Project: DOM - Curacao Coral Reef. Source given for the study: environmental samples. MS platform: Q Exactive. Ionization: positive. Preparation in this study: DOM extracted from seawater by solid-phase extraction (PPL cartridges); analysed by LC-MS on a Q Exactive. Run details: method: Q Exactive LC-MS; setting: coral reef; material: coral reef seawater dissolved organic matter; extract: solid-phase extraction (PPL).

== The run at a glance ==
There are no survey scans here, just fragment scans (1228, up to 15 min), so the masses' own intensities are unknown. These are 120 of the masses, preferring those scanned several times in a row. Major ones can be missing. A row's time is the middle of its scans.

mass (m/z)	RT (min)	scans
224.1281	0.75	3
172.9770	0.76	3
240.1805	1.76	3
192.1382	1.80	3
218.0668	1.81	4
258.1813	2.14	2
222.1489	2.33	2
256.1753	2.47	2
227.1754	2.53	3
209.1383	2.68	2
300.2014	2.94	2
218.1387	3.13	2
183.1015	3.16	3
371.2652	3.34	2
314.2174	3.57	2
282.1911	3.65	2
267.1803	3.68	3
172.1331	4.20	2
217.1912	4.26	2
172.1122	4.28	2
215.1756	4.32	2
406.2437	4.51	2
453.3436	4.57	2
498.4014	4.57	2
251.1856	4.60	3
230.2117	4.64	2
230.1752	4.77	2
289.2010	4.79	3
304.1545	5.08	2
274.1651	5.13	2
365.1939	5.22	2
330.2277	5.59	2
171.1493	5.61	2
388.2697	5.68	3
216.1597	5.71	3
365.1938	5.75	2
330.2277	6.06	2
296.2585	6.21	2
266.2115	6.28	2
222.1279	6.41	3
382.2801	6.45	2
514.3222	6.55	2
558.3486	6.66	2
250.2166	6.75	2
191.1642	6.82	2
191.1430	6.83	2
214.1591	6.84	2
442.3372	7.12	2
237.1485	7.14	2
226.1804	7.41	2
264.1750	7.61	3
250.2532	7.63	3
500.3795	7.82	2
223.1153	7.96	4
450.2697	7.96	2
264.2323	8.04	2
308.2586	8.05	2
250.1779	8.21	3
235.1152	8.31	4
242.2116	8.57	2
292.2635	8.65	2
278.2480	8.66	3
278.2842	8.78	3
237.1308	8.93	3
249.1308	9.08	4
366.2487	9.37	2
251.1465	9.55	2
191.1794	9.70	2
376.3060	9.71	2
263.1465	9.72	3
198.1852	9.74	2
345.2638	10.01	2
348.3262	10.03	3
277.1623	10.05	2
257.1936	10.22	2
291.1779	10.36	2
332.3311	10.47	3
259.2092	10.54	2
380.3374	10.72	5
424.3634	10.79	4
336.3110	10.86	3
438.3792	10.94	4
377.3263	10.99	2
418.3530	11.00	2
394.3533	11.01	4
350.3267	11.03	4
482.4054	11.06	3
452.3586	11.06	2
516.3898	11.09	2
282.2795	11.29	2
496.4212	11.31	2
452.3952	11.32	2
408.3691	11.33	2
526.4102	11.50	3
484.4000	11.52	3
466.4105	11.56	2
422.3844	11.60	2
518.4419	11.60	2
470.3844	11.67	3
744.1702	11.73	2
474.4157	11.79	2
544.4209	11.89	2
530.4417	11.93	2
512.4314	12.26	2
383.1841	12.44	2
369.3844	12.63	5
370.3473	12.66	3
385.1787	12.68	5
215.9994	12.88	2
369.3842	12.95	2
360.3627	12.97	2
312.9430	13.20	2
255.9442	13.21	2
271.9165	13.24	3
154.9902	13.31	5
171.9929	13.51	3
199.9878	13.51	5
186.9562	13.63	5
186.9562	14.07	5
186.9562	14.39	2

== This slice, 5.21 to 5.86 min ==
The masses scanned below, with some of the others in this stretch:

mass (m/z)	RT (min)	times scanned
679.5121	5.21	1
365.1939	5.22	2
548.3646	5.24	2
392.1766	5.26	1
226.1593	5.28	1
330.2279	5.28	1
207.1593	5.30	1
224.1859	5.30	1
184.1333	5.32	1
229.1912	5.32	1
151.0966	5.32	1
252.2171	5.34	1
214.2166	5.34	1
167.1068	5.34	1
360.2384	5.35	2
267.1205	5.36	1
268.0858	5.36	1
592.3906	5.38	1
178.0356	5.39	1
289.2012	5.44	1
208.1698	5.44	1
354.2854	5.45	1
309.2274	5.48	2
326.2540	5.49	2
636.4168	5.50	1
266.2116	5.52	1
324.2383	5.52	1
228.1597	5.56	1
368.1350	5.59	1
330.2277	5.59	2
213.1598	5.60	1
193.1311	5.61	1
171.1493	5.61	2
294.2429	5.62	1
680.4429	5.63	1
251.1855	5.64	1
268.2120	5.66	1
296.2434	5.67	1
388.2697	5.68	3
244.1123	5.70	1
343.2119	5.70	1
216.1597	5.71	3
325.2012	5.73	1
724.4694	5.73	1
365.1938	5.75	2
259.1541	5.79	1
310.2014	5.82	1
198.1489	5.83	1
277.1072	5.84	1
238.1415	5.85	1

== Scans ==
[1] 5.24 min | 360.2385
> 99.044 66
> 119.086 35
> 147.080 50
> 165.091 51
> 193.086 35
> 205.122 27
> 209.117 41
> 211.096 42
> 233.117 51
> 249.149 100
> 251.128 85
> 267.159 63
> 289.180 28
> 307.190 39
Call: Likely formula C18H30O6 ([M+NH4]+, ion C18H34NO6+).
Assigned peaks: 99.044 = C5H7O2+; 119.086 = C9H11+; 147.080 = C10H11O+; 165.091 = C10H13O2+; 193.086 = C11H13O3+; 249.149 = C15H21O3+; 267.159 = C15H23O4+; 289.180 = C18H25O3+; 307.190 = C18H27O4+ (loss of 2 H2O + NH3)

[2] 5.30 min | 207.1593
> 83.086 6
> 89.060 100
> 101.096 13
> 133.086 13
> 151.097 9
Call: Composition C10H23O4+; not identified further. Likely class: Organooxygen compounds.
Assigned peaks: 83.086 = C6H11+; 89.060 = C4H9O2+ (loss of C6H14O2); 101.096 = C6H13O+ (loss of C4H10O3); 133.086 = C6H13O3+ (loss of C4H10O); 151.097 = C6H15O4+ (loss of C4H8)

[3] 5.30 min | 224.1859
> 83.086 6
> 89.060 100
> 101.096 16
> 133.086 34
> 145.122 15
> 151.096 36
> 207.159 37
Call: Best structure, with high confidence: Triethylene glycol monobutyl ether, CCCCOCCOCCOCCO (C10H22O4, [M+NH4]+). Likely class: Organooxygen compounds.
Structure candidates for C10H22O4 [M+NH4]+, most likely first: Triethylene glycol monobutyl ether, CCCCOCCOCCOCCO, p=0.96; other, p=0.04
Assigned peaks: 83.086 = C6H11+; 89.060 = C4H9O2+; 101.096 = C6H13O+; 145.122 = C8H17O2+; 151.096 = C6H15O4+ (loss of C4H11N); 207.159 = C10H23O4+ (loss of NH3)

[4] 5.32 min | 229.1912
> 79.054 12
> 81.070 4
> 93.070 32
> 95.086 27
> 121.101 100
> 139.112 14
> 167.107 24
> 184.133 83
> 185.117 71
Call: Best ion formula, uncertain: C12H25N2O2+.
Assigned peaks: 79.054 = C6H7+; 81.070 = C6H9+ (loss of C6H16N2O2); 93.070 = C7H9+; 95.086 = C7H11+ (loss of C5H14N2O2); 121.101 = C9H13+; 139.112 = C9H15O+ (loss of C3H10N2O); 184.133 = C10H18NO2+ (loss of C2H7N)

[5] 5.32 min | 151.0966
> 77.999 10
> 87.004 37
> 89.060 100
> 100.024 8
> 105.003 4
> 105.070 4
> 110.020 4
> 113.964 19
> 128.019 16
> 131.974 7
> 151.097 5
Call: Composition C6H15O4+; not identified further. Likely class: Organooxygen compounds. Possibly formed in the source.
Assigned peaks: 89.060 = C4H9O2+ (loss of C2H6O2); 151.097 = precursor

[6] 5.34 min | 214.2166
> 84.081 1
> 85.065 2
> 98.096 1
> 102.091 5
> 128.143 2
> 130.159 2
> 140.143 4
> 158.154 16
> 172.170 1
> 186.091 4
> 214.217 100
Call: Likely formula C13H27NO ([M+H]+, ion C13H28NO+).
Structure candidates for C13H27NO [M+H]+, most likely first: N,N-dibutyl-2,2-dimethylpropanamide, CCCCN(CCCC)C(=O)C(C)(C)C, p=0.29; N,N-dibutylpentanamide, CCCCC(=O)N(CCCC)CCCC, p=0.10; N,N-dibutyl-2-methylbutanamide, CCCCN(CCCC)C(=O)C(C)CC, p=0.05; N,N-dibutyl-3-methylbutanamide, CCCCN(CCCC)C(=O)CC(C)C, p=0.04; other, p=0.52
Assigned peaks: 84.081 = C5H10N+ (loss of C8H18O); 85.065 = C5H9O+ (loss of C8H19N); 98.096 = C6H12N+ (loss of C7H16O); 102.091 = C5H12NO+ (loss of C8H16); 128.143 = C8H18N+ (loss of C5H10O); 130.159 = C8H20N+ (loss of C5H8O); 140.143 = C9H18N+ (loss of C4H10O); 158.154 = C9H20NO+ (loss of C4H8); 172.170 = C10H22NO+ (loss of C3H6); 214.217 = precursor

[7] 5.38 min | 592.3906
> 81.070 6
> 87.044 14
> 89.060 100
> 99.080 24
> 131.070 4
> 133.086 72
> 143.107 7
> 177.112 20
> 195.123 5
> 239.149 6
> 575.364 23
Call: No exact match. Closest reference: dodecaethylene glycol, OCCOCCOCCOCCOCCOCCOCCOCCOCCOCCOCCOCCO ([M+NH4]+ 564.3590), shifted by +28.0313 (+C2H4). Likely C26H54O13, observed as [M+NH4]+. The scaffold is a hypothesis.
Assigned peaks: 87.044 = C4H7O2+; 89.060 = C4H9O2+; 131.070 = C6H11O3+; 133.086 = C6H13O3+; 177.112 = C8H17O4+; 575.364 = C26H55O13+ (loss of NH3)

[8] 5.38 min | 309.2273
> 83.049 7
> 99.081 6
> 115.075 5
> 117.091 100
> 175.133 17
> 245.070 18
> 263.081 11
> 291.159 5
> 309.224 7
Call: Likely formula C15H32O6 ([M+H]+, ion C15H33O6+). Likely class: Organooxygen compounds.
Structure candidates for C15H32O6 [M+H]+, most likely first: PPG (5), CC(O)COC(C)COC(C)COC(C)COC(C)CO, p=0.19; OCCCOCCCOCCCOCCCOCCCO, p=0.10; CC(O)COCC(C)OC(C)COCC(C)OC(C)CO, p=0.08; CC(O)COC(C)COCC(C)OCC(C)OCC(C)O, p=0.05; CC(O)COCC(C)OCC(C)OCC(C)OCC(C)O (in silico), p=0.03; other, p=0.55
Assigned peaks: 83.049 = C5H7O+; 99.081 = C6H11O+; 115.075 = C6H11O2+; 117.091 = C6H13O2+ (loss of C9H20O4); 175.133 = C9H19O3+ (loss of C6H14O3); 309.224 = precursor

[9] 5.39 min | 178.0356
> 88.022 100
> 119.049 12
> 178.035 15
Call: Composition C6H12NOS2+; not identified further.
Assigned peaks: 88.022 = C3H6NS+ (loss of C3H6OS); 178.035 = precursor

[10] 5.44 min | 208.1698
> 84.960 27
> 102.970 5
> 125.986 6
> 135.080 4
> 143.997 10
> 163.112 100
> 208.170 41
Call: Best ion formula, uncertain: C13H22NO+.
Assigned peaks: 135.080 = C9H11O+ (loss of C4H11N); 163.112 = C11H15O+ (loss of C2H7N); 208.170 = precursor

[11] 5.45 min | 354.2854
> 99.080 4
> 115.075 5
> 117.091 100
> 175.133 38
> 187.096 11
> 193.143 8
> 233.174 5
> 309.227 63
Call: Likely formula C17H36O6 ([M+NH4]+, ion C17H40NO6+). Likely class: Organooxygen compounds.
Structure candidates for C17H36O6 [M+NH4]+, most likely first: CCOCC(C)OCC(C)OCC(C)OCC(C)OCC(C)O, p=0.43; CCOC(C)COC(C)COC(C)COC(C)COC(C)CO, p=0.11; CCOCCCOCCCOCCCOCCCOCCCO (in silico), p=0.03; other, p=0.43
Assigned peaks: 99.080 = C6H11O+; 115.075 = C6H11O2+; 117.091 = C6H13O2+; 175.133 = C9H19O3+; 187.096 = C9H15O4+; 193.143 = C9H21O4+ (loss of C8H19NO2); 309.227 = C15H33O6+ (loss of C2H7N)

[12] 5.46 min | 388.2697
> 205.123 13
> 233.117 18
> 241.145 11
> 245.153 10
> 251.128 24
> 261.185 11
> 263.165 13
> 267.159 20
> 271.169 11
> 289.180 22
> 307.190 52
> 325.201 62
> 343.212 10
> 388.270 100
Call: Best ion formula, uncertain: C20H38NO6+.
Assigned peaks: 205.123 = C13H17O2+; 261.185 = C17H25O2+; 271.169 = C18H23O2+; 289.180 = C18H25O3+; 307.190 = C18H27O4+; 325.201 = C18H29O5+; 343.212 = C18H31O6+ (loss of C2H7N); 388.270 = precursor

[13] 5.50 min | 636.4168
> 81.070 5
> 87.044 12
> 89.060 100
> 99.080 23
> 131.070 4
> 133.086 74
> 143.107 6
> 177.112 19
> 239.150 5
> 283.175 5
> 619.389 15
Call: Likely formula C28H58O14 ([M+NH4]+, ion C28H62NO14+).
Assigned peaks: 81.070 = C6H9+; 87.044 = C4H7O2+; 89.060 = C4H9O2+; 99.080 = C6H11O+; 131.070 = C6H11O3+; 133.086 = C6H13O3+; 143.107 = C8H15O2+; 177.112 = C8H17O4+; 239.150 = C10H23O6+; 283.175 = C12H27O7+; 619.389 = C28H59O14+ (loss of NH3)

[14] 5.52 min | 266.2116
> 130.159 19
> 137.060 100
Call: Likely formula C16H27NO2 ([M+H]+, ion C16H28NO2+). Likely class: Phenols.
Assigned peaks: 130.159 = C8H20N+ (loss of C8H8O2); 137.060 = C8H9O2+ (loss of C8H19N)

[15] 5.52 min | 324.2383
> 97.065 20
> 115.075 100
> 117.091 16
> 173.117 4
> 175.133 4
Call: Likely formula C15H30O6 ([M+NH4]+, ion C15H34NO6+).
Assigned peaks: 97.065 = C6H9O+; 115.075 = C6H11O2+; 117.091 = C6H13O2+; 173.117 = C9H17O3+; 175.133 = C9H19O3+ (loss of C6H15NO3)

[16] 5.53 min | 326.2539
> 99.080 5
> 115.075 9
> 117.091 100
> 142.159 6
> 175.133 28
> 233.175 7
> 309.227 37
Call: Elutes with scan 8, and together they fit one molecule, C15H32O6, as [M+H]+ there and [M+NH4]+ here. Tentatively PPG (5), CC(O)COC(C)COC(C)COC(C)COC(C)CO or a related isomer (C15H32O6, [M+NH4]+). Likely class: Organooxygen compounds.
Structure candidates for C15H32O6 [M+NH4]+, most likely first: PPG (5), CC(O)COC(C)COC(C)COC(C)COC(C)CO, p=0.33; OCCCOCCCOCCCOCCCOCCCO, p=0.22; CC(O)COCC(C)OCC(C)OCC(C)OCC(C)O (in silico), p=0.06; CC(O)COC(C)COCC(C)OCC(C)OCC(C)O, p=0.04; CC(O)COCC(C)OC(C)COCC(C)OC(C)CO, p=0.03; other, p=0.32
Assigned peaks: 99.080 = C6H11O+; 115.075 = C6H11O2+; 117.091 = C6H13O2+; 175.133 = C9H19O3+; 233.175 = C12H25O4+; 309.227 = C15H33O6+ (loss of NH3)

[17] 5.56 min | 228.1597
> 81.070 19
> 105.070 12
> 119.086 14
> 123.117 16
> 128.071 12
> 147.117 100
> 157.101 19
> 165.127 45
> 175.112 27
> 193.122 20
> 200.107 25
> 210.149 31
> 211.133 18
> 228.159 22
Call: Composition C12H22NO3+; not identified further.
Assigned peaks: 81.070 = C6H9+ (loss of C6H13NO3); 105.070 = C8H9+; 119.086 = C9H11+; 123.117 = C9H15+ (loss of C3H7NO3); 128.071 = C6H10NO2+ (loss of C6H12O); 147.117 = C11H15+; 157.101 = C12H13+; 165.127 = C11H17O+ (loss of CH5NO2); 175.112 = C12H15O+ (loss of 2 H2O + NH3); 193.122 = C12H17O2+ (loss of H2O + NH3); 210.149 = C12H20NO2+ (loss of H2O); 211.133 = C12H19O3+ (loss of NH3); 228.159 = precursor

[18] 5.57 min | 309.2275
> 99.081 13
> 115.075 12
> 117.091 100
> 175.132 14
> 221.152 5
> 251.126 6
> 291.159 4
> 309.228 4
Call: Elutes with scan 16, and the two masses fit one molecule, C15H32O6, as [M+NH4]+ there and [M+H]+ here. That would make the ion C15H33O6+.
Structure candidates for C15H32O6 [M+H]+, most likely first: PPG (5), CC(O)COC(C)COC(C)COC(C)COC(C)CO, p=0.20; OCCCOCCCOCCCOCCCOCCCO, p=0.10; CC(O)COCC(C)OC(C)COCC(C)OC(C)CO, p=0.08; CC(O)COC(C)COCC(C)OCC(C)OCC(C)O, p=0.05; CC(O)COCC(C)OCC(C)OCC(C)OCC(C)O (in silico), p=0.03; other, p=0.54
Assigned peaks: 99.081 = C6H11O+; 115.075 = C6H11O2+; 117.091 = C6H13O2+ (loss of C9H20O4); 175.132 = C9H19O3+ (loss of C6H14O3); 309.228 = precursor

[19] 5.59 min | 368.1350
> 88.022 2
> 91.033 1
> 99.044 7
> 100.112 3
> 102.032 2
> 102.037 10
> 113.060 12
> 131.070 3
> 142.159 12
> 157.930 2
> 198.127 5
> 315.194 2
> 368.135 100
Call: Ranked ion formulas (unconfirmed): C18H26NO3S2+, score 0.85. If right, neutral C18H25NO3S2, [M+H]+. Assuming C18H26NO3S2+: assigned product ions: 198.127 C14H16N+, 142.159 C9H20N+, 131.070 C6H11O3+, 113.060 C6H9O2+, 102.037 C4H8NS+, 100.112 C6H14N+, 99.044 C5H7O2+, 88.022 C3H6NS+.

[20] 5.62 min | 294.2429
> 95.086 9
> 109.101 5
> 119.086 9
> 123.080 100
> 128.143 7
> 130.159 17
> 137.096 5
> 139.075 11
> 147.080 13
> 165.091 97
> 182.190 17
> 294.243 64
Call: Composition C18H32NO2+; not identified further. Likely class: Organooxygen compounds.
Assigned peaks: 95.086 = C7H11+ (loss of C11H21NO2); 109.101 = C8H13+ (loss of C10H19NO2); 119.086 = C9H11+ (loss of C9H21NO2); 123.080 = C8H11O+ (loss of C10H21NO); 128.143 = C8H18N+ (loss of C10H14O2); 130.159 = C8H20N+ (loss of C10H12O2); 137.096 = C9H13O+ (loss of C9H19NO); 139.075 = C8H11O2+ (loss of C10H21N); 147.080 = C10H11O+; 165.091 = C10H13O2+ (loss of C8H19N); 182.190 = C12H24N+ (loss of C6H8O2); 294.243 = precursor

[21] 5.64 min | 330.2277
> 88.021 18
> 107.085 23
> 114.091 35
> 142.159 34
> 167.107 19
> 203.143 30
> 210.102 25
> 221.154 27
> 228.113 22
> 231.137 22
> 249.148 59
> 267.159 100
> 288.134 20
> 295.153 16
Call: Composition C17H32NO5+; not identified further.
Assigned peaks: 107.085 = C8H11+; 114.091 = C6H12NO+; 142.159 = C9H20N+ (loss of C8H12O5); 167.107 = C10H15O2+ (loss of C7H17NO3); 203.143 = C14H19O+; 221.154 = C14H21O2+; 231.137 = C15H19O2+; 249.148 = C15H21O3+; 267.159 = C15H23O4+

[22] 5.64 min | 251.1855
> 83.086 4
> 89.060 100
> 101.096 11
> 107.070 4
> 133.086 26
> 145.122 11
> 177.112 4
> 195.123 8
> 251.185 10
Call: Neutral formula C12H26O5 ([M+H]+); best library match Tetraethyleneglycol monobutyl ether, SMILES C(C)CCOCCOCCOCCOCCO.
Assigned peaks: 83.086 = C6H11+; 89.060 = C4H9O2+ (loss of C8H18O3); 101.096 = C6H13O+ (loss of C6H14O4); 107.070 = C4H11O3+ (loss of C8H16O2); 133.086 = C6H13O3+ (loss of C6H14O2); 145.122 = C8H17O2+ (loss of C4H10O3); 177.112 = C8H17O4+ (loss of C4H10O); 195.123 = C8H19O5+ (loss of C4H8); 251.185 = precursor

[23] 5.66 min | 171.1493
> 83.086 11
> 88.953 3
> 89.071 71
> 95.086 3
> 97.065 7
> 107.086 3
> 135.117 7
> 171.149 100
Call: Likely formula C9H18N2O ([M+H]+, ion C9H19N2O+).
Structure candidates for C9H18N2O [M+H]+, most likely first: 2-amino-N-cyclohexylpropanamide, CC(N)C(=O)NC1CCCCC1, p=0.08; 2-(methylamino)-N-(1-methylcyclopentyl)acetamide, CNCC(=O)NC1(C)CCCC1, p=0.04; 1-Cyclohexyl-3-ethylurea, CCNC(=O)NC1CCCCC1, p=0.04; other, p=0.84
Assigned peaks: 83.086 = C6H11+ (loss of C3H8N2O); 89.071 = C3H9N2O+ (loss of C6H10); 95.086 = C7H11+ (loss of C2H8N2O); 97.065 = C6H9O+ (loss of C3H10N2); 107.086 = C8H11+; 171.149 = precursor

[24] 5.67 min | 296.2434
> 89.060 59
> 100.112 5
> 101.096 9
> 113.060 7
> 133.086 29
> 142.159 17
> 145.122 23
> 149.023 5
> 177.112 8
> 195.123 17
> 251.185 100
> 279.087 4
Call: Likely formula C14H30O5 ([M+NH4]+, ion C14H34NO5+).
Structure candidates for C14H30O5 [M+NH4]+, most likely first: 1-[2-[2-[2-(2-ethoxyethoxy)ethoxy]ethoxy]ethoxy]butane, CCCCOCCOCCOCCOCCOCC, p=0.36; other, p=0.64
Assigned peaks: 89.060 = C4H9O2+; 101.096 = C6H13O+; 113.060 = C6H9O2+; 133.086 = C6H13O3+; 145.122 = C8H17O2+; 195.123 = C8H19O5+ (loss of C6H15N); 251.185 = C12H27O5+ (loss of C2H7N)

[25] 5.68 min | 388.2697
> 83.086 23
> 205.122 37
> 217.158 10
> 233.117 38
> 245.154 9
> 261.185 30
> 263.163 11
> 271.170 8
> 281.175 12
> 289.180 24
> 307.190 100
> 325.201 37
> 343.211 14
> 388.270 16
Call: Best ion formula, uncertain: C20H38NO6+.
Assigned peaks: 83.086 = C6H11+; 205.122 = C13H17O2+; 261.185 = C17H25O2+; 271.170 = C18H23O2+; 289.180 = C18H25O3+; 307.190 = C18H27O4+; 325.201 = C18H29O5+; 343.211 = C18H31O6+ (loss of C2H7N); 388.270 = precursor

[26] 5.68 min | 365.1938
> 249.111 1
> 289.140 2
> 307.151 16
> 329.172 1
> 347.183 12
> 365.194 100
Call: Likely formula C18H30O6 ([M+Na]+, ion C18H30NaO6+).
Structure candidates for C18H30O6 [M+Na]+, most likely first: 2,3-Dinor-TXB2 (LMFA03030003), CCCCCC(O)C=CC1OC(O)CC(O)C1CC=CCC(=O)O, p=0.06; 2,3-Dinor-6-keto-prostaglandin F1 a, CCCCCC(O)C=CC1C(O)CC(O)C1CC(=O)CCC(=O)O, p=0.05; other, p=0.89
Assigned peaks: 249.111 = C12H18NaO4+ (loss of C6H12O2); 289.140 = C15H22NaO4+ (loss of C3H8O2); 307.151 = C15H24NaO5+ (loss of C3H6O); 347.183 = C18H28NaO5+ (loss of H2O); 365.194 = precursor

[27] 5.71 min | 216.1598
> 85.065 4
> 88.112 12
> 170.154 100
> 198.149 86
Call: Likely formula C11H21NO3 ([M+H]+, ion C11H22NO3+). Likely class: Fatty Acyls.
Structure candidates for C11H21NO3 [M+H]+, most likely first: 6-oxo-6-(pentylamino)hexanoic acid, CCCCCNC(=O)CCCCC(=O)O, p=0.39; 6-(3-methylbutylamino)-6-oxohexanoic acid, CC(C)CCNC(=O)CCCCC(=O)O, p=0.19; 6-(2-methylbutylamino)-6-oxohexanoic acid, CCC(C)CNC(=O)CCCCC(=O)O, p=0.09; other, p=0.33
Assigned peaks: 85.065 = C5H9O+ (loss of C6H13NO2); 88.112 = C5H14N+ (loss of C6H8O3); 170.154 = C10H20NO+ (loss of CH2O2); 198.149 = C11H20NO2+ (loss of H2O)

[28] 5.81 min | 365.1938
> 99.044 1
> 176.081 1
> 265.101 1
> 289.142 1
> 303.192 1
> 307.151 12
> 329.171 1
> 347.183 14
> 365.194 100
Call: Likely formula C18H30O6 ([M+Na]+, ion C18H30NaO6+).
Structure candidates for C18H30O6 [M+Na]+, most likely first: 2,3-Dinor-TXB2 (LMFA03030003), CCCCCC(O)C=CC1OC(O)CC(O)C1CC=CCC(=O)O, p=0.06; 2,3-Dinor-6-keto-prostaglandin F1 a, CCCCCC(O)C=CC1C(O)CC(O)C1CC(=O)CCC(=O)O, p=0.05; other, p=0.89
Assigned peaks: 99.044 = C5H7O2+; 307.151 = C15H24NaO5+ (loss of C3H6O); 347.183 = C18H28NaO5+ (loss of H2O); 365.194 = precursor

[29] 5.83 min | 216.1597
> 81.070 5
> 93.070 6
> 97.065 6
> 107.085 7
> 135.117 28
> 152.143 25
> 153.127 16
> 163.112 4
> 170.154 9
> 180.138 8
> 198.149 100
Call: Likely formula C11H21NO3 ([M+H]+, ion C11H22NO3+).
Structure candidates for C11H21NO3 [M+H]+, most likely first: 11-amino-11-oxoundecanoic acid, NC(=O)CCCCCCCCCC(=O)O (in silico), p=0.19; 11-amino-2-oxoundecanoic acid, NCCCCCCCCCC(=O)C(=O)O, p=0.03; other, p=0.78
Assigned peaks: 81.070 = C6H9+ (loss of C5H13NO3); 93.070 = C7H9+; 97.065 = C6H9O+ (loss of C5H13NO2); 107.085 = C8H11+; 135.117 = C10H15+; 152.143 = C10H18N+ (loss of CH2O2 + H2O); 153.127 = C10H17O+ (loss of CH5NO2); 163.112 = C11H15O+ (loss of 2 H2O + NH3); 170.154 = C10H20NO+ (loss of CH2O2); 180.138 = C11H18NO+ (loss of 2 H2O); 198.149 = C11H20NO2+ (loss of H2O)

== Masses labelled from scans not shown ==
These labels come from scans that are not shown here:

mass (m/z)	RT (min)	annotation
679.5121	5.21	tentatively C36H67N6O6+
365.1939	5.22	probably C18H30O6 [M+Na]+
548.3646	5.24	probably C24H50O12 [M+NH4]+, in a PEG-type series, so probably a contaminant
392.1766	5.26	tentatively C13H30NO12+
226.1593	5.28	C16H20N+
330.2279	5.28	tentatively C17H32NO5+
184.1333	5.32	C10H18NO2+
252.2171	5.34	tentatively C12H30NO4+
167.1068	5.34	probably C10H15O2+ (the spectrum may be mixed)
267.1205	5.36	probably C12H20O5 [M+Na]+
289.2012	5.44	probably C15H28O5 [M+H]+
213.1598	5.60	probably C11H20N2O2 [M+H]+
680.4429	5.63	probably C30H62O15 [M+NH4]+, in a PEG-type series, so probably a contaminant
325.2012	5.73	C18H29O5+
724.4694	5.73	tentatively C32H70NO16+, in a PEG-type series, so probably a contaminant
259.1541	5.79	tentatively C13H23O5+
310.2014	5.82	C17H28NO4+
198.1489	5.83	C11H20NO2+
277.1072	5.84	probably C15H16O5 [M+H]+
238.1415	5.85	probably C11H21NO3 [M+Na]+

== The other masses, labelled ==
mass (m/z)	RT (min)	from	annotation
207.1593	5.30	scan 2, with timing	probably [M+H]+ of the molecule that gives 224.1859 (Triethylene glycol monobutyl ether), usually a lab contaminant
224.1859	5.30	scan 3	Triethylene glycol monobutyl ether, C10H22O4 [M+NH4]+, usually a lab contaminant
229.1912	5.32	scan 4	tentatively C12H25N2O2+
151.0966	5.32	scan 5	C6H15O4+
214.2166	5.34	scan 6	probably C13H27NO [M+H]+
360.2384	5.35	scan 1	probably C18H30O6 [M+NH4]+
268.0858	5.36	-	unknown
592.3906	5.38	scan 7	probably C26H54O13 [M+NH4]+, in a PEG-type series, so probably a contaminant
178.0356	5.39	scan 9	C6H12NOS2+
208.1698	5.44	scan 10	tentatively C13H22NO+
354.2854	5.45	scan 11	probably C17H36O6 [M+NH4]+
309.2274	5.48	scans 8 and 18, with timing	probably [M+H]+ of the molecule that gives 326.2540 (tentatively PPG (5) or an isomer), usually a lab contaminant
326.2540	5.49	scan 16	tentatively PPG (5) or an isomer, C15H32O6 [M+NH4]+, usually a lab contaminant
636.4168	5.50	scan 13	probably C28H58O14 [M+NH4]+, in a PEG-type series, so probably a contaminant
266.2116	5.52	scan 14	probably C16H27NO2 [M+H]+
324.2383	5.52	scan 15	probably C15H30O6 [M+NH4]+
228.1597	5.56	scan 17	C12H22NO3+
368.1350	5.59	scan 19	unknown
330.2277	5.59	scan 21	C17H32NO5+
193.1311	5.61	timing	probably [M+Na]+ of the molecule that gives 171.1493 (C9H18N2O)
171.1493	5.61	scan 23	probably C9H18N2O [M+H]+
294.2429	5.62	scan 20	C18H32NO2+
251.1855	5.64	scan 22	putatively Tetraethyleneglycol monobutyl ether, C12H26O5 [M+H]+, usually a lab contaminant
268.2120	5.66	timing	probably [M+NH4]+ of the molecule that gives 251.1855 (putatively Tetraethyleneglycol monobutyl ether), usually a lab contaminant
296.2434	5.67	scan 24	probably C14H30O5 [M+NH4]+
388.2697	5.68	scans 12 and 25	tentatively C20H38NO6+
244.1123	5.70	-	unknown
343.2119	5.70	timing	probably [M+H]+ of the molecule that gives 365.1938 (C18H30O6)
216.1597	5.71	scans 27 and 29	probably C11H21NO3 [M+H]+
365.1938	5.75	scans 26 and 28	probably C18H30O6 [M+Na]+

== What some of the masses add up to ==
- At 5.30 min, 2 masses probably come from one molecule, Triethylene glycol monobutyl ether (C10H22O4), usually a lab contaminant: 224.1859 [M+NH4]+ and 207.1593 [M+H]+.
- At 5.49 min, 2 masses probably come from one molecule, tentatively PPG (5) or an isomer (C15H32O6), usually a lab contaminant: 326.2540 [M+NH4]+ and 309.2274 [M+H]+.
- At 5.61 min, 2 masses probably come from one molecule, C9H18N2O: 171.1493 [M+H]+ and 193.1311 [M+Na]+.
- At 5.64 min, 2 masses probably come from one molecule, putatively Tetraethyleneglycol monobutyl ether (C12H26O5), usually a lab contaminant: 251.1855 [M+H]+ and 268.2120 [M+NH4]+.
- At 5.75 min, 2 masses probably come from one molecule, C18H30O6: 365.1938 [M+Na]+ and 343.2119 [M+H]+.